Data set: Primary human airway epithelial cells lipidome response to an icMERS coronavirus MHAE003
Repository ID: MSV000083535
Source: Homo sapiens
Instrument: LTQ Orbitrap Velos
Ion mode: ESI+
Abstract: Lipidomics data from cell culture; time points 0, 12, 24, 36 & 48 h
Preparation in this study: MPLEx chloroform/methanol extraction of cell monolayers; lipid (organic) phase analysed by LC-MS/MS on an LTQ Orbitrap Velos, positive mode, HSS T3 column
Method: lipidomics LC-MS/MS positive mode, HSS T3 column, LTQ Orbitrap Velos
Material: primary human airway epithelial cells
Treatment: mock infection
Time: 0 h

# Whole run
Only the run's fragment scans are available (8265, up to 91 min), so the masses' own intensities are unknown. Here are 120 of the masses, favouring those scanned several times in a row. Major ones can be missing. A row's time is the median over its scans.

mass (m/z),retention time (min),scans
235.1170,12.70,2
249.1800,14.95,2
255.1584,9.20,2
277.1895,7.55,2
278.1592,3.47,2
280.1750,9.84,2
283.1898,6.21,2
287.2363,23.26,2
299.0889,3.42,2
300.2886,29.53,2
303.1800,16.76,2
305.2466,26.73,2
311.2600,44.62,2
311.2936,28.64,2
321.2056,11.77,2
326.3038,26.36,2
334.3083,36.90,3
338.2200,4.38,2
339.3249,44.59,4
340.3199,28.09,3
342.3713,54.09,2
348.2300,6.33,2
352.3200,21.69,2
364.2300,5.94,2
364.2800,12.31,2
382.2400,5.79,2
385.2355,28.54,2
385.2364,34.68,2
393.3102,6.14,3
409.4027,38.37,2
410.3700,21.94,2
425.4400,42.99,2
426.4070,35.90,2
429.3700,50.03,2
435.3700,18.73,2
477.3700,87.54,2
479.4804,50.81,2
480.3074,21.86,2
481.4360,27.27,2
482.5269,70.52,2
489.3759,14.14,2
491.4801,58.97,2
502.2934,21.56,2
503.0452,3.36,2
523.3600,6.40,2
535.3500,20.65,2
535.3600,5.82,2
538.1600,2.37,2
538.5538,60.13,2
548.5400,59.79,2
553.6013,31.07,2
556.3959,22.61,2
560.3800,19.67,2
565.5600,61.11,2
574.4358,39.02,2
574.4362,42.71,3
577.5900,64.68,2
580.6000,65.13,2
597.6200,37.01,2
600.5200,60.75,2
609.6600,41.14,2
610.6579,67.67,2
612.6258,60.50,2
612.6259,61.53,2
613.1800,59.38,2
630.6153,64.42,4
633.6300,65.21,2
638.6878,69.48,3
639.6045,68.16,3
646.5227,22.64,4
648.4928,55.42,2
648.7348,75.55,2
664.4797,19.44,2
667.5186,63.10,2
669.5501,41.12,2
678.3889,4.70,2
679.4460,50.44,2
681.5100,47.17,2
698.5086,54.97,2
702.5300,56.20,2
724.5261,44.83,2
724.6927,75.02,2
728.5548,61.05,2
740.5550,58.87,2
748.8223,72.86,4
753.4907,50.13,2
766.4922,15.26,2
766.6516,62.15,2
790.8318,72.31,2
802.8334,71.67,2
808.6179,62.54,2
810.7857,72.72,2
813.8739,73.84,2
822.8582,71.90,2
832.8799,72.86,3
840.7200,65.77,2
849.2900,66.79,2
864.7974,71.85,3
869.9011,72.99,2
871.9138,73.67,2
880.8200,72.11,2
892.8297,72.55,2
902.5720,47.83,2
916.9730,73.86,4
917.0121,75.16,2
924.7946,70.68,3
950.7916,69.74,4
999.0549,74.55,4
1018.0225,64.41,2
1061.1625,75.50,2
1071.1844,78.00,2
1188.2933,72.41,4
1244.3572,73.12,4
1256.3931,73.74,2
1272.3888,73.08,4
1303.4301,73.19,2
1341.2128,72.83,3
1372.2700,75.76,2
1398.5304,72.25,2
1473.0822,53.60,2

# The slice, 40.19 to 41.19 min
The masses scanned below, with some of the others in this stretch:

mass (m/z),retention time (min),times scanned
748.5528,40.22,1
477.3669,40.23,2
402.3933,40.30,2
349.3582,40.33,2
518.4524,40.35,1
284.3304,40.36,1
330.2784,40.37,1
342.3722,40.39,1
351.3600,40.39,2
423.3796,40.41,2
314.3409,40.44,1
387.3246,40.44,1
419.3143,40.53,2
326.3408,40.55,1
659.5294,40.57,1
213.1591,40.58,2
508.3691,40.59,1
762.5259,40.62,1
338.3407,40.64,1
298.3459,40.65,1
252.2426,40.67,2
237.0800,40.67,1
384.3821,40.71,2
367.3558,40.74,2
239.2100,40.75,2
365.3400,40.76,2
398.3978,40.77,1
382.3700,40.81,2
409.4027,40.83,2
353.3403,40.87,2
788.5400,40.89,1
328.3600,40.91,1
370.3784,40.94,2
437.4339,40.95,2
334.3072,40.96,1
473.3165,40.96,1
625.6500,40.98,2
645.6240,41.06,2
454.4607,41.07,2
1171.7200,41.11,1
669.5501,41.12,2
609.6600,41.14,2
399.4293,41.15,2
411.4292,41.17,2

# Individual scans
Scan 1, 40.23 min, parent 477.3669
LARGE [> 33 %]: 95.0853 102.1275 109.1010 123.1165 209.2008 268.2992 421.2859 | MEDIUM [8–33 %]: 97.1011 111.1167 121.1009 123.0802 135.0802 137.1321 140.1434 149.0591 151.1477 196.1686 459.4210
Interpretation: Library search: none. Formula: undetermined. By mass alone: 151.1477 C11H19+, 140.1434 C9H18N+, 137.1321 C10H17+, 123.1165 C9H15+, 121.1009 C9H13+, 111.1167 C8H15+, 109.1010 C8H13+, 102.1275 C6H16N+, 97.1011 C7H13+, 95.0853 C7H11+.

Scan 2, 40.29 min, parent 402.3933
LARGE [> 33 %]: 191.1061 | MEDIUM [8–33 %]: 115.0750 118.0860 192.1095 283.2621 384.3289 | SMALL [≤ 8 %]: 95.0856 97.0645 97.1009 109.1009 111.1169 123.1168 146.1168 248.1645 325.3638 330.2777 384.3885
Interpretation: Ion formula probably C24H52NO3+. This scan alone may not settle the call.

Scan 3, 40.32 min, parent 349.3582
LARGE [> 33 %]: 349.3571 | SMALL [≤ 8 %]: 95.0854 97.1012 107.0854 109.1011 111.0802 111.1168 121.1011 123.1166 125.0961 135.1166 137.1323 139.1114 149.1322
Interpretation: Ion formula probably C23H45N2+.
Annotated peaks:
- 95.0854 C7H11+
- 97.1012 C7H13+
- 107.0854 C8H11+
- 109.1011 C8H13+
- 111.1168 C8H15+
- 121.1011 C9H13+
- 123.1166 C9H15+
- 135.1166 C10H15+
- 137.1323 C10H17+
- 149.1322 C11H17+
- 349.3571 C23H45N2+ (precursor)

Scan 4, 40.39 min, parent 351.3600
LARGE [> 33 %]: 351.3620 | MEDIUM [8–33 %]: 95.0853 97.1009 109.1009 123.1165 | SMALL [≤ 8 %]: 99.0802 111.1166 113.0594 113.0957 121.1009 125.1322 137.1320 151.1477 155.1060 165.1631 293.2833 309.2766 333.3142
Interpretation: Ion formula probably C24H47O+.
Annotated peaks:
- 95.0853 C7H11+
- 97.1009 C7H13+
- 99.0802 C6H11O+
- 109.1009 C8H13+
- 111.1166 C8H15+
- 113.0957 C7H13O+
- 121.1009 C9H13+
- 123.1165 C9H15+
- 125.1322 C9H17+
- 137.1320 C10H17+
- 151.1477 C11H19+
- 165.1631 C12H21+
- 293.2833 C20H37O+ (loss of C4H10)
- 351.3620 C24H47O+ (precursor)

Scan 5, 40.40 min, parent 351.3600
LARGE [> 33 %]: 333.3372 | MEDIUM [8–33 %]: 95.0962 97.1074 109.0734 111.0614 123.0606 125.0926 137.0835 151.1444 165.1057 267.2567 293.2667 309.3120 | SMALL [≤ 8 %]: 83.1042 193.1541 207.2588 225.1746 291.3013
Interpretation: Ion formula probably C24H47O+. This scan alone may not settle the call. Much of the strong signal is not assigned to this ion.

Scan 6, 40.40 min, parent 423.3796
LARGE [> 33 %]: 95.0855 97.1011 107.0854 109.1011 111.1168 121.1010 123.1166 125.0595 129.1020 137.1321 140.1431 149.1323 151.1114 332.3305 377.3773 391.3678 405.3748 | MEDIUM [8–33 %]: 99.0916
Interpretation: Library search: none. Formula: undetermined. By mass alone: 149.1323 C11H17+, 140.1431 C9H18N+, 137.1321 C10H17+, 123.1166 C9H15+, 121.1010 C9H13+, 111.1168 C8H15+, 109.1011 C8H13+, 107.0854 C8H11+, 99.0916 C5H11N2+, 97.1011 C7H13+, 95.0855 C7H11+.

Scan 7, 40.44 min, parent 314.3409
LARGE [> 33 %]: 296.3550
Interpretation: Ion formula probably C20H44NO+. This scan alone may not settle the call. Much of the strong signal is not assigned to this ion.

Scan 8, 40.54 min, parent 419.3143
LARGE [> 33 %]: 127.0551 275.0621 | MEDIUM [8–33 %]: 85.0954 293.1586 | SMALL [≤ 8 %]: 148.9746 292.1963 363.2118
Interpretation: Ion formula C26H43O4+; adduct and structure open. This scan alone may not settle the call. Much of the strong signal is not assigned to this ion.

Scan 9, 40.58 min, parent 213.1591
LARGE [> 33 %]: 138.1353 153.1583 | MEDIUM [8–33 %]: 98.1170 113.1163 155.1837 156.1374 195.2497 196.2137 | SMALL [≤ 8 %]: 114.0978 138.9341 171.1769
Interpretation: Ion formula C11H21N2O2+; adduct and structure open. This scan alone may not settle the call.

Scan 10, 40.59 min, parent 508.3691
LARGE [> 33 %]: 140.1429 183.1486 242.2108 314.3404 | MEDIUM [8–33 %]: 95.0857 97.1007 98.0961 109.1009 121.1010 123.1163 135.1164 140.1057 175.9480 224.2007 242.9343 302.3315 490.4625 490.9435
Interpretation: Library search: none. Formula: undetermined. By mass alone: 140.1429 C9H18N+, 135.1164 C10H15+, 123.1163 C9H15+, 121.1010 C9H13+, 109.1009 C8H13+, 98.0961 C6H12N+, 97.1007 C7H13+, 95.0857 C7H11+.

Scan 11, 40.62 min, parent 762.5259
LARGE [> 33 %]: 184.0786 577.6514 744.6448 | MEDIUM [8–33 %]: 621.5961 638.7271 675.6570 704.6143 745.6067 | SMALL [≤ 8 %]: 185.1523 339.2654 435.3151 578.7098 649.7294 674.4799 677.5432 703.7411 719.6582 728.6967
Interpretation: Ion formula probably C40H77NO10P+. Much of the strong signal is not assigned to this ion.

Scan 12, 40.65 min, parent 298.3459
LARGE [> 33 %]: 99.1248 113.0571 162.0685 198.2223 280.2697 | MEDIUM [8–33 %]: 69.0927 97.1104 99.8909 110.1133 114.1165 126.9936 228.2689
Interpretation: Ion formula probably C20H44N+.

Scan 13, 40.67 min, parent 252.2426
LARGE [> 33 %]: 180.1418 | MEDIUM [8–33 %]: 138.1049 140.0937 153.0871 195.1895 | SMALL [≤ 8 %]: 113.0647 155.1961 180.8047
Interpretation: Ion formula C15H30N3+; adduct and structure open. This scan alone may not settle the call. Much of the strong signal is not assigned to this ion.

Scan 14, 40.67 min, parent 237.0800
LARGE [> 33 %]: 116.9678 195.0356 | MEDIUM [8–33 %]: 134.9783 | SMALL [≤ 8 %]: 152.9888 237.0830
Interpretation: Likely inorganic or metal-containing ion.

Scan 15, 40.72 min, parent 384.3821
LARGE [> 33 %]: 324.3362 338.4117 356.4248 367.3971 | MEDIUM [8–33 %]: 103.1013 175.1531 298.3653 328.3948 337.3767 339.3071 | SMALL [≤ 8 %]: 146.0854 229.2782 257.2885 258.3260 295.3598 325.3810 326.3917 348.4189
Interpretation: Ion formula probably C24H50NO2+. Much of the strong signal is not assigned to this ion.

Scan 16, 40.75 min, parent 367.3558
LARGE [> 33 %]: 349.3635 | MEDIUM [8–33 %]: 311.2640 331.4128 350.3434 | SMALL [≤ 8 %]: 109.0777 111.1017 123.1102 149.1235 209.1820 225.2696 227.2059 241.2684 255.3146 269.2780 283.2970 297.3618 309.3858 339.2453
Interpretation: Ion formula probably C24H47O2+. Much of the strong signal is not assigned to this ion.

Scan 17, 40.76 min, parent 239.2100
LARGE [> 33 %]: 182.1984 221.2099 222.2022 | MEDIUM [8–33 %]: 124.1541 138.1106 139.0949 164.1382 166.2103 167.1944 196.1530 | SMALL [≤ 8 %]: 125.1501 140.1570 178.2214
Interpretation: Ion formula C14H27N2O+; adduct and structure open. This scan alone may not settle the call. Much of the strong signal is not assigned to this ion.

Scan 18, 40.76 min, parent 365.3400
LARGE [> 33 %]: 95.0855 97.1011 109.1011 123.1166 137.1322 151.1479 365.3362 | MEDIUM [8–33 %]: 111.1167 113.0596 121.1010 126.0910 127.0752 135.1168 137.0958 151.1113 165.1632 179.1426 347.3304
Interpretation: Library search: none. Formula: undetermined. Precursor loses H2O to 347.3304. By mass alone: 165.1632 C12H21+, 151.1479 C11H19+, 137.1322 C10H17+, 135.1168 C10H15+, 123.1166 C9H15+, 121.1010 C9H13+, 111.1167 C8H15+, 109.1011 C8H13+, 97.1011 C7H13+, 95.0855 C7H11+.

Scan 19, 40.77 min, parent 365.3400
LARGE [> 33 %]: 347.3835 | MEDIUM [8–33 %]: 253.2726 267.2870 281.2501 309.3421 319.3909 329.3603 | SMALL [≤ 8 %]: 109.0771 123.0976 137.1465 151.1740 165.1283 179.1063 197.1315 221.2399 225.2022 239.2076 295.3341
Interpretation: Ion formula C24H45O2+; adduct and structure open. This scan alone may not settle the call. Much of the strong signal is not assigned to this ion.

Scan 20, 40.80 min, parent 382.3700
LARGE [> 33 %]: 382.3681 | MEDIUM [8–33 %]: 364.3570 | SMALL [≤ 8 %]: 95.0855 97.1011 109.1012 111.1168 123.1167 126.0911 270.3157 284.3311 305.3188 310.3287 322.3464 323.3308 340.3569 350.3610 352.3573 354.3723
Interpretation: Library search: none. Formula: undetermined. By mass alone: 123.1167 C9H15+, 111.1168 C8H15+, 109.1012 C8H13+, 97.1011 C7H13+, 95.0855 C7H11+.

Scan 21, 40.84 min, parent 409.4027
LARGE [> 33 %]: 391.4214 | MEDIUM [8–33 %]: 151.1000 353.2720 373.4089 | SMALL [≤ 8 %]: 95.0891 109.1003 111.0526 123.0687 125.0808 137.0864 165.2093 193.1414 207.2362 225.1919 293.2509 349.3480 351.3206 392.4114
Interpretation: Ion formula C27H53O2+; adduct and structure open. This scan alone may not settle the call. Much of the strong signal is not assigned to this ion.

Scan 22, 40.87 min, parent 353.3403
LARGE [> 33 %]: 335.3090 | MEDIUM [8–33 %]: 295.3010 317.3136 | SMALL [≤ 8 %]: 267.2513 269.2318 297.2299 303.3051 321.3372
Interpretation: Ion formula C23H45O2+; adduct and structure open. This scan alone may not settle the call. Much of the strong signal is not assigned to this ion.

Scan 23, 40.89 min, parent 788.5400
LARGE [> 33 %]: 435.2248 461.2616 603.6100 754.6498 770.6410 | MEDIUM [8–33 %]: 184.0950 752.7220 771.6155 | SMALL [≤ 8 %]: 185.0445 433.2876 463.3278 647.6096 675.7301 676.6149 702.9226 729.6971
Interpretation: Ion formula probably C42H79NO10P+.

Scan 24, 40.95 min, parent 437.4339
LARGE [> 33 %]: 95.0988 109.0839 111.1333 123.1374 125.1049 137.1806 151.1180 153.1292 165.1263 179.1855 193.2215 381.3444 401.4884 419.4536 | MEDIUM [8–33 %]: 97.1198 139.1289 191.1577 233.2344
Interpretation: Ion formula C29H57O2+; adduct and structure open. This scan alone may not settle the call. Much of the strong signal is not assigned to this ion.

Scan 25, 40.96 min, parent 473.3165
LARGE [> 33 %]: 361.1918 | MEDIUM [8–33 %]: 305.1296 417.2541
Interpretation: Likely formula C29H45O3P ([M+H]+, ion C29H46O3P+).
Annotated peaks:
- 305.1296 C17H22O3P+
- 361.1918 C21H30O3P+
- 417.2541 C25H38O3P+ (loss of C4H8)

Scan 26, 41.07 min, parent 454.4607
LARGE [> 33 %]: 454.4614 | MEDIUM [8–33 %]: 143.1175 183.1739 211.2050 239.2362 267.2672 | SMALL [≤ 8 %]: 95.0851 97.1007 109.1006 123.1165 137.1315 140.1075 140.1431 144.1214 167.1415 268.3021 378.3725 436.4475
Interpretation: Ion formula probably C29H60NO2+. This scan alone may not settle the call.
Annotated peaks:
- 95.0851 C7H11+
- 97.1007 C7H13+
- 109.1006 C8H13+
- 123.1165 C9H15+
- 137.1315 C10H17+
- 140.1075 C8H14NO+
- 140.1431 C9H18N+
- 183.1739 C12H23O+
- 211.2050 C14H27O+
- 239.2362 C16H31O+
- 267.2672 C18H35O+
- 454.4614 C29H60NO2+ (precursor)

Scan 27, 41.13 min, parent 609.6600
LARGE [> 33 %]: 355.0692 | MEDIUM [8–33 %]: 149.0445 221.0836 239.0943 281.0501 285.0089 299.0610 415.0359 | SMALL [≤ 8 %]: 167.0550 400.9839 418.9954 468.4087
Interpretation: Likely siloxane background ion.

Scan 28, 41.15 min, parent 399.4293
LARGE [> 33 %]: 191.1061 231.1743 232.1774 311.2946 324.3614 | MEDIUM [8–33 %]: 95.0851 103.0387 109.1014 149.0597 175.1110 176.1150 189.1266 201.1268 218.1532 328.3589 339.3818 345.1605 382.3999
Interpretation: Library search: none. Formula: undetermined. By mass alone: 109.1014 C8H13+, 103.0387 C4H7O3+, 95.0851 C7H11+.

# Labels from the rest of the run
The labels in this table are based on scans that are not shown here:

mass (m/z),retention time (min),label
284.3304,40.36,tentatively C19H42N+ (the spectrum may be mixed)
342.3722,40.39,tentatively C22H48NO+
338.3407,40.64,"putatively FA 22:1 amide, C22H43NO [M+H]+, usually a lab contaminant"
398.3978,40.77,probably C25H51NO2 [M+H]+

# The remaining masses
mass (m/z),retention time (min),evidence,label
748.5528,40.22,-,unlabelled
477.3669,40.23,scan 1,unlabelled
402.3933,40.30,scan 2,tentatively C24H52NO3+
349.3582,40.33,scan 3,tentatively C23H45N2+
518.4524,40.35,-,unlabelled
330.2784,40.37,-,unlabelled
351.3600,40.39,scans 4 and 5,tentatively C24H47O+
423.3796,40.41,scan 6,unlabelled
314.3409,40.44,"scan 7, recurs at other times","tentatively C20H44NO+ (the spectrum may be mixed) (perhaps background, or a peak's tail)"
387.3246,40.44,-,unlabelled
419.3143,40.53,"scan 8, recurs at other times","probably C26H43O4+ (the spectrum may be mixed) (perhaps background, or a peak's tail)"
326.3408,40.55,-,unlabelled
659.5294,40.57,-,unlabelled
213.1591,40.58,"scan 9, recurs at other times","probably C11H21N2O2+ (perhaps background, or a peak's tail)"
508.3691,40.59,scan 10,unlabelled
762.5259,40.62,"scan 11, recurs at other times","tentatively C40H77NO10P+ (the spectrum may be mixed) (perhaps background, or a peak's tail)"
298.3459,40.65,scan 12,tentatively C20H44N+
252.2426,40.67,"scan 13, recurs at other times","probably C15H30N3+ (the spectrum may be mixed) (perhaps background, or a peak's tail)"
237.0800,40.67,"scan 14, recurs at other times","probably an inorganic or metal-containing ion (perhaps background, or a peak's tail)"
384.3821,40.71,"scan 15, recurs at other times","tentatively C24H50NO2+ (the spectrum may be mixed) (perhaps background, or a peak's tail)"
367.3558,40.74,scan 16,tentatively C24H47O2+ (the spectrum may be mixed)
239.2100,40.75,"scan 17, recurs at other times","probably C14H27N2O+ (the spectrum may be mixed) (perhaps background, or a peak's tail)"
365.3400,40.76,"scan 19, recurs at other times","probably C24H45O2+ (the spectrum may be mixed) (perhaps background, or a peak's tail)"
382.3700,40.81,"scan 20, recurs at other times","unlabelled (perhaps background, or a peak's tail)"
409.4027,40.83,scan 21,probably C27H53O2+ (the spectrum may be mixed)
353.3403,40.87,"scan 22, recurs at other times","probably C23H45O2+ (the spectrum may be mixed) (perhaps background, or a peak's tail)"
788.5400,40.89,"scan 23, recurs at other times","tentatively C42H79NO10P+ (perhaps background, or a peak's tail)"
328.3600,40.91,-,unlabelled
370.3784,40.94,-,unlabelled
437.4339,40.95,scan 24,probably C29H57O2+ (the spectrum may be mixed)
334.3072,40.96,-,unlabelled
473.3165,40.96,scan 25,probably C29H45O3P [M+H]+
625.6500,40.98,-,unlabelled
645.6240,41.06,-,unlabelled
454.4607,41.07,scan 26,tentatively C29H60NO2+
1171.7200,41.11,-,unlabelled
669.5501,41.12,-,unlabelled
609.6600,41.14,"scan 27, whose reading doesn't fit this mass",unlabelled
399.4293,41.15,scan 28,unlabelled
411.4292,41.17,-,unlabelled